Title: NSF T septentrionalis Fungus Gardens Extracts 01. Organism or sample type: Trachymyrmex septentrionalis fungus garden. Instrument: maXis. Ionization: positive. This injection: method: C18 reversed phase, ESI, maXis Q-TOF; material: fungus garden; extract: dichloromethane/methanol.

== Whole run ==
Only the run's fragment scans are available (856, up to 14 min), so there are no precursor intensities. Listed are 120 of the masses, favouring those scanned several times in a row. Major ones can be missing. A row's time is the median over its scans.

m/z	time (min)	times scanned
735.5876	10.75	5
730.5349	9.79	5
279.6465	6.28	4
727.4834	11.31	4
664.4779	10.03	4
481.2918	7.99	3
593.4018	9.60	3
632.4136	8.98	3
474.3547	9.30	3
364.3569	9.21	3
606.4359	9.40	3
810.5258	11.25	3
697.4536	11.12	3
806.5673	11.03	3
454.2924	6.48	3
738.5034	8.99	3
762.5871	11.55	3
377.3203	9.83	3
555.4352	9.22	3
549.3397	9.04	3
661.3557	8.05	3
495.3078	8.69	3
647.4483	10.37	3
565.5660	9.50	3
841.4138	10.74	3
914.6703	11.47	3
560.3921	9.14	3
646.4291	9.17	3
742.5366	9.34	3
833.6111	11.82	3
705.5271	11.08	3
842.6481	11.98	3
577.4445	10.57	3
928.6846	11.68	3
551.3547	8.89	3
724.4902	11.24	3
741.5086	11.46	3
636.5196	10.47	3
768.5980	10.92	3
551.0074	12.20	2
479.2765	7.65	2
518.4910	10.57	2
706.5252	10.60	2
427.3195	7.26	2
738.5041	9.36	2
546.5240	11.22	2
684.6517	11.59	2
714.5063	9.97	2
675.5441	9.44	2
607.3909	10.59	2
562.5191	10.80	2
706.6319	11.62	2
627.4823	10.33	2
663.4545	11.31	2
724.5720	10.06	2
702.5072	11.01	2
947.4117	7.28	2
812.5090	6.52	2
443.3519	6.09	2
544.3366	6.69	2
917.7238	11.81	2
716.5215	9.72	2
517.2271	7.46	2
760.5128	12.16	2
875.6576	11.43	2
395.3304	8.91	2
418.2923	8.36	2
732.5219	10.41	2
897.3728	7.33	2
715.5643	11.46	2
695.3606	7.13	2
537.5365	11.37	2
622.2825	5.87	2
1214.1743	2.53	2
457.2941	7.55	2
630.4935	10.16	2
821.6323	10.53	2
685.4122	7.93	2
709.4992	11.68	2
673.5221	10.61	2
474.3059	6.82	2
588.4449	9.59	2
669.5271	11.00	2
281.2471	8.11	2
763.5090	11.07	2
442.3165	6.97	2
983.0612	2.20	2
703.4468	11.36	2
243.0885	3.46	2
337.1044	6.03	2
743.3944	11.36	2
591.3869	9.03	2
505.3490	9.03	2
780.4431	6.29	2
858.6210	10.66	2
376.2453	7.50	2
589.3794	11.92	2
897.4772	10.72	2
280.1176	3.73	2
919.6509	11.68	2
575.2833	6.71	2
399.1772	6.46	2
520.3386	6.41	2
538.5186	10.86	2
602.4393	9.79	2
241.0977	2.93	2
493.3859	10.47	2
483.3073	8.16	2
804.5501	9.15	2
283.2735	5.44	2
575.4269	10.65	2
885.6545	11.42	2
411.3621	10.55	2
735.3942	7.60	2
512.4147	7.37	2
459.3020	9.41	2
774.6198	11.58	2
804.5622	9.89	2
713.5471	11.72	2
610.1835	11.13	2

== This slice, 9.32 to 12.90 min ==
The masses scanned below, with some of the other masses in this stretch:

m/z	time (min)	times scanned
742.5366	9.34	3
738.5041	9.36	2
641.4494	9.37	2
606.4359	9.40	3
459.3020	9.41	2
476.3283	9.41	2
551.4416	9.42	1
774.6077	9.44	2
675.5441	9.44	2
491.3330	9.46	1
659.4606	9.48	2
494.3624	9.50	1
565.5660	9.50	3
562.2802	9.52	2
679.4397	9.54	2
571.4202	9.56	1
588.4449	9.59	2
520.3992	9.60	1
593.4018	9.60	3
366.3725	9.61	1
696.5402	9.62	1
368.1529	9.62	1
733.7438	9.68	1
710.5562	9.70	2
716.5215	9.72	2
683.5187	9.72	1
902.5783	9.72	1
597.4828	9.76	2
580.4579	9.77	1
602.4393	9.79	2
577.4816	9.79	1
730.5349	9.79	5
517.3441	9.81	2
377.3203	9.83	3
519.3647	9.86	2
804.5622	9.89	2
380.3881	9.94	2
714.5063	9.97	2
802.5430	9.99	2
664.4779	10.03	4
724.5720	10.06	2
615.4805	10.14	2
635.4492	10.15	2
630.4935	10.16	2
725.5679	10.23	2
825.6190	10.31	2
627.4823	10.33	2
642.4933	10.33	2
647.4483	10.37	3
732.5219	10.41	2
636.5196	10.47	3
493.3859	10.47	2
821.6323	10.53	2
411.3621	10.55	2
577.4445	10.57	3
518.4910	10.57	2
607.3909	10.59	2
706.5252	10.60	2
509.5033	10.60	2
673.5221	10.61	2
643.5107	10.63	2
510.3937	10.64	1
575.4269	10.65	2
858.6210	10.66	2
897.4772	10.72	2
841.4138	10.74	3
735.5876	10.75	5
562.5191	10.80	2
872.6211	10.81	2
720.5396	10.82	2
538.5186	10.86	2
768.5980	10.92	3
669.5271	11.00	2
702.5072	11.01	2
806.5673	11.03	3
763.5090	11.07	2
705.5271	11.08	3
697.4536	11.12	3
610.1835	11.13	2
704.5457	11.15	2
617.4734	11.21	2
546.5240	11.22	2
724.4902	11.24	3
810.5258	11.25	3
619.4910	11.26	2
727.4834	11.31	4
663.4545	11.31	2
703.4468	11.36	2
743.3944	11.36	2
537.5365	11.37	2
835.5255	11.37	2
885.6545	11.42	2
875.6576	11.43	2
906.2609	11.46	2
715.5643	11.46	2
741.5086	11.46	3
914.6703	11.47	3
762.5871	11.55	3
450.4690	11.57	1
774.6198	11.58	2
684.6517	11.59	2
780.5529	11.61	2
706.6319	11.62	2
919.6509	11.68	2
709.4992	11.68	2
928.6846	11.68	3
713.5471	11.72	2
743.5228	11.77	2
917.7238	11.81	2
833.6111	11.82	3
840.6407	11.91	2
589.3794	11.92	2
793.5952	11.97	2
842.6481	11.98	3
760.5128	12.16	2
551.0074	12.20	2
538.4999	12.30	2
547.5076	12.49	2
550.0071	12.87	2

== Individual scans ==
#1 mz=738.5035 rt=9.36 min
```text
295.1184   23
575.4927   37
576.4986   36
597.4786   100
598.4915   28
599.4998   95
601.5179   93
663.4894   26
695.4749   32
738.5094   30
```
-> Tentatively the lipid PE 36:5 (C41H72NO8P, [M+H]+).

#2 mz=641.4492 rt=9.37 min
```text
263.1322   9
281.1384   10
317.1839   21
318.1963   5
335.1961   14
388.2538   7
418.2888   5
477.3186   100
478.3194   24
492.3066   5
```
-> Tentative composition C36H62N2NaO6+. Another ion of the same compound would help confirm this.
Fragment ions: 281.1384: C15H21O5+ | 317.1839: C16H26N2NaO3+ | 335.1961: C18H27N2O4+

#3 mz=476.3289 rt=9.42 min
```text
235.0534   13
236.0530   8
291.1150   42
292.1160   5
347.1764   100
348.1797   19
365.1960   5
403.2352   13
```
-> Tentatively bis(2,4-ditert-butylphenyl) hydrogen phosphite, CC(C)(C)c1ccc(OP(O)Oc2ccc(C(C)(C)C)cc2C(C)(C)C)c(C(C)(C)C)c1 (C28H43O3P, [M+NH4]+). Likely class: Benzene and substituted derivatives.
Fragment ions: 291.1150: C16H20O3P+ loss of C12H27N | 347.1764: C20H28O3P+ loss of C8H19N
Chance of each structure for C28H43O3P [M+NH4]+: bis(2,4-ditert-butylphenyl) hydrogen phosphite, CC(C)(C)c1ccc(OP(O)Oc2ccc(C(C)(C)C)cc2C(C)(C)C)c(C(C)(C)C)c1 0.56 | other 0.44

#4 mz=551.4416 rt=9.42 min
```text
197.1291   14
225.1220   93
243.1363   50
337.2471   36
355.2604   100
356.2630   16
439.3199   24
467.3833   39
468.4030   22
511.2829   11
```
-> Tentative composition C32H59N2O5+.

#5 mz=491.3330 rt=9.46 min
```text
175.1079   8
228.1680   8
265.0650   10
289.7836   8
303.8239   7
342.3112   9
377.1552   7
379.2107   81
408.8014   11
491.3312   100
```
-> Tentative composition C27H48NaO6+.

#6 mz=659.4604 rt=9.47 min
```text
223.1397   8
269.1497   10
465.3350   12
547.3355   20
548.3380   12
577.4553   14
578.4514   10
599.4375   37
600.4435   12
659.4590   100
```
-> C36H64N2NaO7+; most likely C36H64N2O7 as [M+Na]+. No structure assigned. Likely class: Carboxylic acids and derivatives. A better scan would help confirm this.
Fragment ions: 465.3350: C29H46NaO3+ loss of C7H18N2O4 | 547.3355: C28H48N2NaO7+ loss of C8H16 | 599.4375: C34H60N2NaO5+ loss of C2H4O2 | 659.4590: precursor

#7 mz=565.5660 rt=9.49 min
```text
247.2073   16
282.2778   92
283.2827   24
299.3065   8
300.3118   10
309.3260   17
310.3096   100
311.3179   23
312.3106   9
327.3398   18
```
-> [M+H]+ of C36H72N2O2; probably N-[2-(hexadecanoylamino)ethyl]octadecanamide, CCCCCCCCCCCCCCCCCC(=O)NCCNC(=O)CCCCCCCCCCCCCCC or a near isomer.
Fragment ions: 282.2778: C18H36NO+ | 299.3065: C18H39N2O+ | 309.3260: C20H41N2+ | 310.3096: C20H40NO+

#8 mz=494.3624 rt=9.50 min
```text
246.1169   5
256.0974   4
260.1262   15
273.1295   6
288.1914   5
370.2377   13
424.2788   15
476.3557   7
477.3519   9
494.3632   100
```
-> Tentative composition C32H48NO3+. Another ion of the same compound would help confirm this.

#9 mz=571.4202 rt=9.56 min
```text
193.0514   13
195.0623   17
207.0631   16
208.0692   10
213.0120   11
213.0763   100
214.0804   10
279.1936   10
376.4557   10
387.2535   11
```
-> Tentative composition C32H59O8+. A better scan would help confirm this.
Fragment ions: 213.0763: C10H13O5+
Chance of each structure for C32H58O8 [M+H]+: tris(2-ethylhexyl) 2-acetyloxypropane-1,2,3-tricarboxylate, CCCCC(CC)COC(=O)CC(CC(=O)OCC(CC)CCCC)(OC(C)=O)C(=O)OCC(CC)CCCC 0.09 | CCCCOC(=O)C(CCCC)(CCCC)C(O)(C(=O)OCCCC)C(CCCC)(C(C)=O)C(=O)OCCCC 0.03 | other 0.88

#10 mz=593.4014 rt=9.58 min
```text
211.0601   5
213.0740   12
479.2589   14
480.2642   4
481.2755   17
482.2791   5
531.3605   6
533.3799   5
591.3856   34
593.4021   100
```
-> C32H58NaO8+; most likely C32H58O8 as [M+Na]+. No structure assigned.
Fragment ions: 211.0601: C10H11O5+ | 213.0740: C8H14NaO5+ | 479.2589: C24H40NaO8+ loss of C8H18 | 481.2755: C24H42NaO8+ loss of C8H16 | 533.3799: C30H54NaO6+ loss of C2H4O2 | 593.4021: precursor
Chance of each structure for C32H58O8 [M+Na]+: tris(2-ethylhexyl) 2-acetyloxypropane-1,2,3-tricarboxylate, CCCCC(CC)COC(=O)CC(CC(=O)OCC(CC)CCCC)(OC(C)=O)C(=O)OCC(CC)CCCC 0.34 | CC(=O)OC(CC(=O)OCCCCCC(C)C)(CC(=O)OCCCCCC(C)C)C(=O)OCCCCCC(C)C 0.08 | other 0.58

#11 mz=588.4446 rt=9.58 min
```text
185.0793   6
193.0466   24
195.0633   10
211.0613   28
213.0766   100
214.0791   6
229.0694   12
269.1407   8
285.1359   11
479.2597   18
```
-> Comes out with scan 10, and the two masses fit one molecule, C32H58O8, as [M+Na]+ there and [M+NH4]+ here. The ion is then C32H62NO8+.
Fragment ions: 213.0766: C10H13O5+ | 229.0694: C10H13O6+

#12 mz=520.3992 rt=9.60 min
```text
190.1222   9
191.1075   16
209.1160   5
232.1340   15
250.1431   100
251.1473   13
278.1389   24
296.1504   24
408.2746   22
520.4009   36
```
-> Tentative composition C31H54NO5+. A better scan would help confirm this.
Fragment ions: 190.1222: C12H16NO+ | 191.1075: C12H15O2+ | 232.1340: C14H18NO2+ | 250.1431: C14H20NO3+ | 278.1389: C15H20NO4+ | 296.1504: C15H22NO5+ | 408.2746: C23H38NO5+ loss of C8H16 | 520.4009: precursor

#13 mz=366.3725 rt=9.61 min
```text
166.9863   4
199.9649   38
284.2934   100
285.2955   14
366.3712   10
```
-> C24H48NO+; most likely C24H47NO as [M+H]+. No structure assigned. A better scan would help confirm this.
Fragment ions: 284.2934: C18H38NO+ loss of C6H10 | 366.3712: precursor
Chance of each structure for C24H47NO [M+H]+: N-cyclohexyloctadecanamide, CCCCCCCCCCCCCCCCCC(=O)NC1CCCCC1 0.23 | other 0.77

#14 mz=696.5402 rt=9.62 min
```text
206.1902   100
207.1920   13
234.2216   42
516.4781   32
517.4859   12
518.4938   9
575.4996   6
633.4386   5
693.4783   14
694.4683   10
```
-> Tentatively the lipid HexCer 34:3;O2 (C40H73NO8, [M+H]+).
Fragment ions: 206.1902: C14H24N+ | 234.2216: C16H28N+ | 516.4781: C34H62NO2+ loss of C6H12O6 | 517.4859: C34H63NO2+• | 518.4938: C34H64NO2+ loss of C6H10O6

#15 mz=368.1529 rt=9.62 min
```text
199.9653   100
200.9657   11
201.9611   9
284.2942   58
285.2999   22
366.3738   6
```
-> Tentative composition C19H30NS3+. Some main peaks are unassigned, so the spectrum may be mixed.

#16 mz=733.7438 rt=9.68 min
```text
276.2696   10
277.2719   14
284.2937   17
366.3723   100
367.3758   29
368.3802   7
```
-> Tentative composition C48H95N2O2+. The selected precursor is its M+2 isotope peak.

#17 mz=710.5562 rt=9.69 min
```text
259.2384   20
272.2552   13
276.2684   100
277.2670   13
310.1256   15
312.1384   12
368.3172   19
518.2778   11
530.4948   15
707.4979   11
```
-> Likely the lipid HexCer 35:3;O2 (C41H75NO8, [M+H]+).
Fragment ions: 276.2684: C19H34N+ | 368.3172: C22H42NO3+ | 530.4948: C35H64NO2+ loss of C6H12O6

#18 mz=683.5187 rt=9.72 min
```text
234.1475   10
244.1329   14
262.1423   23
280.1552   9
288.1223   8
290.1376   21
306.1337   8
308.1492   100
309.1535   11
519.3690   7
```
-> Tentative composition C38H71N2O8+. Another ion of the same compound would help confirm this.
Fragment ions: 234.1475: C14H20NO2+ | 244.1329: C15H18NO2+ | 262.1423: C15H20NO3+ | 280.1552: C15H22NO4+ | 288.1223: C16H18NO4+ | 290.1376: C16H20NO4+ | 306.1337: C16H20NO5+ | 308.1492: C16H22NO5+

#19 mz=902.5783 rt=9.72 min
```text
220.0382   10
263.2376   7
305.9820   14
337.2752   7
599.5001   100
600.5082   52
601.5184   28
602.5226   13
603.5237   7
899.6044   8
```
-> Tentative composition C47H85NO13P+.
Fragment ions: 263.2376: C18H31O+ | 599.5001: C39H67O4+ | 600.5082: C35H71NO4P+ | 601.5184: C39H69O4+

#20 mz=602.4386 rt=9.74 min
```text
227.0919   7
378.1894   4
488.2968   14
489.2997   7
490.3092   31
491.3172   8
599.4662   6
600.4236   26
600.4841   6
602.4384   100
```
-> Tentative composition C34H61NNaO6+. A better scan would help confirm this.

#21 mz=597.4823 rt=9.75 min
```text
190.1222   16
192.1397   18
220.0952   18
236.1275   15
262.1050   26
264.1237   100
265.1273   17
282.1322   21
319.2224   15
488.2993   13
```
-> Tentative composition C34H65N2O6+. Another ion of the same compound would help confirm this.
Fragment ions: 190.1222: C12H16NO+ | 236.1275: C13H18NO3+ | 264.1237: C14H18NO4+ | 282.1322: C14H20NO5+ | 319.2224: C15H31N2O5+

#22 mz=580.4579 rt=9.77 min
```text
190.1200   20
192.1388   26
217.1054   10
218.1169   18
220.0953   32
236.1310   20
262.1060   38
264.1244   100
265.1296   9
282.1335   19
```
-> Tentative composition C34H62NO6+. Another ion of the same compound would help confirm this.

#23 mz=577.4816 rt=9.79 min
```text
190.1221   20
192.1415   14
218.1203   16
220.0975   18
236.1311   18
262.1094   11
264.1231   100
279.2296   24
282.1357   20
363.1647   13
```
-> Tentative composition C36H65O5+. A better scan would help confirm this. Some main peaks are unassigned, so the spectrum may be mixed.

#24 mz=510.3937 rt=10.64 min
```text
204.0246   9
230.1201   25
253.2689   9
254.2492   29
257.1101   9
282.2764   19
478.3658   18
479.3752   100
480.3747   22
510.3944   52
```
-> Tentative composition C33H52NO3+.
Fragment ions: 478.3658: C32H48NO2+ loss of CH4O | 479.3752: C32H49NO2+• | 510.3944: precursor

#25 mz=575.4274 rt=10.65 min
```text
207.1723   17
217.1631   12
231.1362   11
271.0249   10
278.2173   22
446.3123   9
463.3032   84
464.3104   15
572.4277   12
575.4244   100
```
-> Tentative composition C33H60NaO6+.
Fragment ions: 207.1723: C12H24NaO+ | 231.1362: C13H20NaO2+ | 463.3032: C25H44NaO6+ loss of C8H16 | 575.4244: precursor

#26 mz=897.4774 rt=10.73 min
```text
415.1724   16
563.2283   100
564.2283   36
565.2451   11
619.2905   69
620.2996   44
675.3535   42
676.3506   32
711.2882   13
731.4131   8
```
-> Tentative composition C53H69O12+.
Fragment ions: 563.2283: C32H35O9+ | 565.2451: C32H37O9+ | 619.2905: C36H43O9+ | 620.2996: C36H44O9+• | 675.3535: C40H51O9+ | 731.4131: C44H59O9+ loss of C9H10O3
Chance of each structure for C53H68O12 [M+H]+: CC(C)(C)c1cc(CCC(=O)OCC(COC(=O)CCc2ccc(O)cc2)(COC(=O)CCc2ccc(O)cc2)COC(=O)CCc2cc(C(C)(C)C)c(O)c(C(C)(C)C)c2)ccc1O (in silico) 0.14 | other 0.86

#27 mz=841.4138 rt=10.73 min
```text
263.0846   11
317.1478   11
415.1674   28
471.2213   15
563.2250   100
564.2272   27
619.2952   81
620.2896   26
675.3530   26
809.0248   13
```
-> Tentative composition C49H61O12+. A better scan would help confirm this.

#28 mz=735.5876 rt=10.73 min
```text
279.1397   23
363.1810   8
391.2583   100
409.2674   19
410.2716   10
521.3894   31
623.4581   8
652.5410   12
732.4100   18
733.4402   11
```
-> Tentative composition C43H79N2O7+.
Fragment ions: 363.1810: C20H27O6+ | 391.2583: C22H35N2O4+ | 409.2674: C22H37N2O5+

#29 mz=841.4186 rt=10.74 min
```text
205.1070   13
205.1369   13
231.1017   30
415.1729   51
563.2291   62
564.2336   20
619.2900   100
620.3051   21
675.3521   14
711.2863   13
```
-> C49H61O12+; most likely C49H60O12 as [M+H]+. No structure assigned. A better scan would help confirm this.
Fragment ions: 205.1070: C9H17O5+ | 231.1017: C14H15O3+ | 415.1729: C23H27O7+ | 563.2291: C32H35O9+ | 619.2900: C36H43O9+ | 675.3521: C40H51O9+ loss of C9H10O3
Chance of each structure for C49H60O12 [M+H]+: CC(C)(C)c1cc(CCC(=O)OCC(COC(=O)CCc2ccc(O)cc2)(COC(=O)CCc2ccc(O)cc2)COC(=O)CCc2ccc(O)cc2)cc(C(C)(C)C)c1O 0.45 | other 0.55

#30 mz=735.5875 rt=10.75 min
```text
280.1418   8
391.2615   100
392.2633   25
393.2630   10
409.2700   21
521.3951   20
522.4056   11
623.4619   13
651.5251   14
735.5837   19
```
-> Tentative composition C43H79N2O7+.
Fragment ions: 391.2615: C27H35O2+ | 393.2630: C23H37O5+ | 409.2700: C22H37N2O5+ | 521.3951: C30H53N2O5+ | 623.4619: C35H63N2O7+ loss of C8H16 | 735.5837: precursor

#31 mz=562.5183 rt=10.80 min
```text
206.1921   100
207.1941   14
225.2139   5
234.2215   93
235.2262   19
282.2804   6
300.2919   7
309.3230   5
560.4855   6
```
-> The ion is C36H68NO3+. A better scan would help confirm this.

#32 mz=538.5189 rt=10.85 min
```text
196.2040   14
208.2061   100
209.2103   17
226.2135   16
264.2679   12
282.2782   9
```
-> Tentatively the lipid Cer 34:1;O2 (C34H67NO3, [M+H]+). A better scan would help confirm this.
Fragment ions: 208.2061: C14H26N+ | 264.2679: C18H34N+ | 282.2782: C18H36NO+

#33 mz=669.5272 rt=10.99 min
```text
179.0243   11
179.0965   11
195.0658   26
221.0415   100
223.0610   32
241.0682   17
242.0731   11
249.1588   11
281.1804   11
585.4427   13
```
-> Tentative composition C39H73O8+. Another ion of the same compound would help confirm this. Some main peaks are unassigned, so the spectrum may be mixed.

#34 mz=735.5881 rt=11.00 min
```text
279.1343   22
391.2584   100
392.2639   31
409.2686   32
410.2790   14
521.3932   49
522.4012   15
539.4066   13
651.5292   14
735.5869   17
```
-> Tentative composition C43H79N2O7+.
Fragment ions: 279.1343: C14H19N2O4+ | 391.2584: C22H35N2O4+ | 409.2686: C22H37N2O5+ | 410.2790: C22H38N2O5+• | 521.3932: C30H53N2O5+ | 522.4012: C30H54N2O5+• | 539.4066: C30H55N2O6+ loss of C13H24O | 651.5292: C38H71N2O6+ loss of C5H8O | 735.5869: precursor

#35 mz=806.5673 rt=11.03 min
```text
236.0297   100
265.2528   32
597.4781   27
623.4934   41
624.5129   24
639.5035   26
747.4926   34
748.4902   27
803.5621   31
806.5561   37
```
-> Tentative composition C46H81NO8P+. A better scan would help confirm this.

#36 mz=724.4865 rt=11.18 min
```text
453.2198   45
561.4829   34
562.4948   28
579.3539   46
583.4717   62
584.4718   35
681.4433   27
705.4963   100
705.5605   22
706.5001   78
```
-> Tentative composition C40H71NO8P+. A better scan would help confirm this.

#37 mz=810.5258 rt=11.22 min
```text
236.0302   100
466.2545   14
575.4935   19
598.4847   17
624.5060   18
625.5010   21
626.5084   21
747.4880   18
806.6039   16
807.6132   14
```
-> Tentatively the lipid PS 36:2 (C42H78NO10P, [M+Na]+).
Fragment ions: 236.0302: C5H12NNaO6P+

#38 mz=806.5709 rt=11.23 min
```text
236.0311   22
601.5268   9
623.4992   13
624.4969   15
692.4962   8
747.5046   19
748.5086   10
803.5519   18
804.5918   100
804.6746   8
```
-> Tentative composition C44H82NNaO8P+. A better scan would help confirm this. Some main peaks are unassigned, so the spectrum may be mixed.

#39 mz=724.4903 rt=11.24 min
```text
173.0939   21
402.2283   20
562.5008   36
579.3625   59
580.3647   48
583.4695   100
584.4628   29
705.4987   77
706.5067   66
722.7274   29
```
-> Tentative composition C40H71NO8P+. Some main peaks are unassigned, so the spectrum may be mixed.

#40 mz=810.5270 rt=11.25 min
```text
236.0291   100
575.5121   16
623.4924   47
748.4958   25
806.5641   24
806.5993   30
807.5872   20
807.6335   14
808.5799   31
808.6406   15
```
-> Tentative composition C42H78NNaO10P+. A better scan would help confirm this.

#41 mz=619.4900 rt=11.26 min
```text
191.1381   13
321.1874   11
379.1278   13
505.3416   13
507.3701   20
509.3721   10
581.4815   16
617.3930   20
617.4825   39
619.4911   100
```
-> Tentative composition C38H67O6+. A better scan would help confirm this.

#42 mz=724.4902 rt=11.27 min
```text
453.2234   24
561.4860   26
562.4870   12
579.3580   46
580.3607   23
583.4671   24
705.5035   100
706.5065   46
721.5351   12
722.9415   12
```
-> Tentative composition C40H71NO8P+. A better scan would help confirm this. Some main peaks are unassigned, so the spectrum may be mixed.

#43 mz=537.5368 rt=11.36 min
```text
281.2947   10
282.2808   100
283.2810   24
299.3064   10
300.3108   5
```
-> The ion is C34H69N2O2+. A better scan would help confirm this.

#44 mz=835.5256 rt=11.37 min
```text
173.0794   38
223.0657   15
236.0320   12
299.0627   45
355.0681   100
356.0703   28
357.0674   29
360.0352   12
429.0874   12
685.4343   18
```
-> Likely siloxane background ion.

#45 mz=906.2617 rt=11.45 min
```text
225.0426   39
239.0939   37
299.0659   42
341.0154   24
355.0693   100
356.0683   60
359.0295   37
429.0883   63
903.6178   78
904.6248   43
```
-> Likely siloxane background ion. A better scan would help confirm this.

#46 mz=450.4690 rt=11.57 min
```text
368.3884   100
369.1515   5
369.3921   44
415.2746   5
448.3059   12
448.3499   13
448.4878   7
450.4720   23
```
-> Tentative composition C30H60NO+. A better scan would help confirm this.
Fragment ions: 368.3884: C24H50NO+ loss of C6H10

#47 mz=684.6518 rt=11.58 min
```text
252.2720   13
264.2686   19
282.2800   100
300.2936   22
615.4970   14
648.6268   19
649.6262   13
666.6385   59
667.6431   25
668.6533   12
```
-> C42H86NO5+; most likely C42H85NO5 as [M+H]+. No structure assigned. Likely class: Sphingolipids. A better scan would help confirm this.
Fragment ions: 264.2686: C18H34N+ | 282.2800: C18H36NO+ | 648.6268: C42H82NO3+ loss of 2 H2O | 666.6385: C42H84NO4+ loss of H2O

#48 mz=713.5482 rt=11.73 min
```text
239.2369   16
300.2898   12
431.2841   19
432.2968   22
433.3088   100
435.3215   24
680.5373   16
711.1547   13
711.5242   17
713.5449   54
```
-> Tentative composition C46H74NaO4+.
Fragment ions: 239.2369: C16H31O+ | 435.3215: C28H44NaO2+ | 713.5449: precursor

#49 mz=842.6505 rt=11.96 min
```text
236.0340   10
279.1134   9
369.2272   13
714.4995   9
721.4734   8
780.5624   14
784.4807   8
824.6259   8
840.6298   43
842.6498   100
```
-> Tentative composition C51H88NO8+.

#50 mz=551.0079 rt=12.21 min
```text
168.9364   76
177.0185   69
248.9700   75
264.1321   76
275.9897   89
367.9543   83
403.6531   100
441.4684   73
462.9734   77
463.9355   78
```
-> Likely inorganic or metal-containing ion.

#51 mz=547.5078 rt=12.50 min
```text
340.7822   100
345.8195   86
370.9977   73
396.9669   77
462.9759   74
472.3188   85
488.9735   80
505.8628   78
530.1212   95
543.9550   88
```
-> Likely inorganic or metal-containing ion.

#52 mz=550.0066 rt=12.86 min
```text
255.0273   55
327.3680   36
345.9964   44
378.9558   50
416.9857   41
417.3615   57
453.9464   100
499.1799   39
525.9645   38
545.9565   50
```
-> Likely inorganic or metal-containing ion.

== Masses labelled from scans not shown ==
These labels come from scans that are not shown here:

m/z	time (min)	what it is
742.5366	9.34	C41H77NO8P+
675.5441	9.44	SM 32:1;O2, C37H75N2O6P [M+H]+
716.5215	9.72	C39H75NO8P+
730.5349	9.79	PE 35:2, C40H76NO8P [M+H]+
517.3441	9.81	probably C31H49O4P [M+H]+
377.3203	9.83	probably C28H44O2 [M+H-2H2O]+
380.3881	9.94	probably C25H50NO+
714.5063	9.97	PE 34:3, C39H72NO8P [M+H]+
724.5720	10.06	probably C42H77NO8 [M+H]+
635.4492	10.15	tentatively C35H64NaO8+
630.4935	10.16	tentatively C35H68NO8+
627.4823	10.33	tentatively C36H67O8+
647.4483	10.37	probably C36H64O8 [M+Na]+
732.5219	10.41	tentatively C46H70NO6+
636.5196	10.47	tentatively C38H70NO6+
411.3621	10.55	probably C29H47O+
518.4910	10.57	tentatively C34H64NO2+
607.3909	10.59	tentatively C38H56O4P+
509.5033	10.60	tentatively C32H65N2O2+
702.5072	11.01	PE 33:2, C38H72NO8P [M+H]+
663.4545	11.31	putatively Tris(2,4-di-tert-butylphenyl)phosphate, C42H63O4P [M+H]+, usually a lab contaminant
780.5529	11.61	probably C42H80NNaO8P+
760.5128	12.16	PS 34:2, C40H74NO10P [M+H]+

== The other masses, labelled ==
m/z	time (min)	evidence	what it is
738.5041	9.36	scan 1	tentatively PE 36:5, C41H72NO8P [M+H]+
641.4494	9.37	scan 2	tentatively C36H62N2NaO6+
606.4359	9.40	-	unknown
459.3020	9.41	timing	probably [M+H]+ of the molecule that gives 476.3283 (C28H43O3P), usually a lab contaminant
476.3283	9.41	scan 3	tentatively bis(2,4-ditert-butylphenyl) hydrogen phosphite, C28H43O3P [M+NH4]+, usually a lab contaminant
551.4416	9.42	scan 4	tentatively C32H59N2O5+
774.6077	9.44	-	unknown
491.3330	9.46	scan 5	tentatively C27H48NaO6+
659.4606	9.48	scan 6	probably C36H64N2O7 [M+Na]+
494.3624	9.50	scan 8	tentatively C32H48NO3+
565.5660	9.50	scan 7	likely N-[2-(hexadecanoylamino)ethyl]octadecanamide or an isomer, C36H72N2O2 [M+H]+, usually a lab contaminant
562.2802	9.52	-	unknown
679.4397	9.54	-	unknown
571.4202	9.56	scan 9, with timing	probably [M+H]+ of the molecule that gives 593.4018 (C32H58O8)
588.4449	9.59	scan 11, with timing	probably [M+NH4]+ of the molecule that gives 593.4018 (C32H58O8)
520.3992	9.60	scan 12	tentatively C31H54NO5+
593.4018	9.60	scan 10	probably C32H58O8 [M+Na]+
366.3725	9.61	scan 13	probably C24H47NO [M+H]+
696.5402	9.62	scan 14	tentatively HexCer 34:3;O2, C40H73NO8 [M+H]+
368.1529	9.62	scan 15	tentatively C19H30NS3+ (the spectrum may be mixed)
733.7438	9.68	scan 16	perhaps an isotope peak of C48H95N2O2+
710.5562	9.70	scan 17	likely HexCer 35:3;O2, C41H75NO8 [M+H]+
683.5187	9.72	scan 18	tentatively C38H71N2O8+
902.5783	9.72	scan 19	tentatively C47H85NO13P+
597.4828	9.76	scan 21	tentatively C34H65N2O6+
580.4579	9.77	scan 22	tentatively C34H62NO6+
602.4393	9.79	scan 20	tentatively C34H61NNaO6+
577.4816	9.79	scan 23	tentatively C36H65O5+ (the spectrum may be mixed)
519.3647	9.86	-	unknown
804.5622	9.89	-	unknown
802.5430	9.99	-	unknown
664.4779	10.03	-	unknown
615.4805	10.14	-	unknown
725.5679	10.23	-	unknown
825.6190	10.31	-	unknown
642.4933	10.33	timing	probably [M+NH4]+ of the molecule that gives 647.4483 (C36H64O8)
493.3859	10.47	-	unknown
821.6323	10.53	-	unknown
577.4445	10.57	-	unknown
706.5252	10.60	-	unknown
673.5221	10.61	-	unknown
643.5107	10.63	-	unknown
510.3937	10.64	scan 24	tentatively C33H52NO3+
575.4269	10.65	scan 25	tentatively C33H60NaO6+
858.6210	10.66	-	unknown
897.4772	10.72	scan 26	tentatively C53H69O12+
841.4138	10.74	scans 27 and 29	probably C49H60O12 [M+H]+
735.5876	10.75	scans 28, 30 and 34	tentatively C43H79N2O7+
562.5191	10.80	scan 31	probably C36H68NO3+
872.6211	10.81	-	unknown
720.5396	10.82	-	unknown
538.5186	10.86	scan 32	tentatively Cer 34:1;O2, C34H67NO3 [M+H]+
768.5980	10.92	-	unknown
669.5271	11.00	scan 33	tentatively C39H73O8+ (the spectrum may be mixed)
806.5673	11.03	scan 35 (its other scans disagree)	tentatively C46H81NO8P+
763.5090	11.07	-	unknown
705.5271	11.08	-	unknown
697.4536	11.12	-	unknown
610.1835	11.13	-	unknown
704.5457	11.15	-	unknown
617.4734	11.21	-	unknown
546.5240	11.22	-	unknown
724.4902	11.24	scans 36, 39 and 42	tentatively C40H71NO8P+
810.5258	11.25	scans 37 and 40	tentatively PS 36:2, C42H78NO10P [M+Na]+
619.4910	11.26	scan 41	tentatively C38H67O6+
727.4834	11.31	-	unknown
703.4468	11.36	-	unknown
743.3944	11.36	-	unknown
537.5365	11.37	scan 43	probably C34H69N2O2+
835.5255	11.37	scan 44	probably a siloxane background ion
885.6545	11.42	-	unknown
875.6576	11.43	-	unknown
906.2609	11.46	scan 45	probably a siloxane background ion
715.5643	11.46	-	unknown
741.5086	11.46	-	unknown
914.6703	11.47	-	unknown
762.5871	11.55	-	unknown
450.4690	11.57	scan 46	tentatively C30H60NO+
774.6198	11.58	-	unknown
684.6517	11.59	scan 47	probably C42H85NO5 [M+H]+
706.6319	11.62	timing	probably [M+Na]+ of the molecule that gives 684.6517 (C42H85NO5)
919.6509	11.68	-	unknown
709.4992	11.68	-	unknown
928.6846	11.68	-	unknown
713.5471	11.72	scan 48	tentatively C46H74NaO4+
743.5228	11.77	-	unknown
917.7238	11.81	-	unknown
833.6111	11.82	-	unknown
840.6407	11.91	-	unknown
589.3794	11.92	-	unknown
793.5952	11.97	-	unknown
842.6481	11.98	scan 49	tentatively C51H88NO8+
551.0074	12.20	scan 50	probably an inorganic or metal-containing ion
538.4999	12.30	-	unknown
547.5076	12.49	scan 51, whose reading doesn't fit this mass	unknown
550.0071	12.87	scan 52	probably an inorganic or metal-containing ion

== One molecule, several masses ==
- At 9.41 min, 2 masses probably come from one molecule, tentatively bis(2,4-ditert-butylphenyl) hydrogen phosphite (C28H43O3P), usually a lab contaminant: 476.3283 [M+NH4]+ and 459.3020 [M+H]+.
- At 9.60 min, 3 masses probably come from one molecule, C32H58O8: 593.4018 [M+Na]+, 571.4202 [M+H]+ and 588.4449 [M+NH4]+.
- At 10.37 min, 2 masses probably come from one molecule, C36H64O8: 647.4483 [M+Na]+ and 642.4933 [M+NH4]+.
- At 11.59 min, 2 masses probably come from one molecule, C42H85NO5: 684.6517 [M+H]+ and 706.6319 [M+Na]+.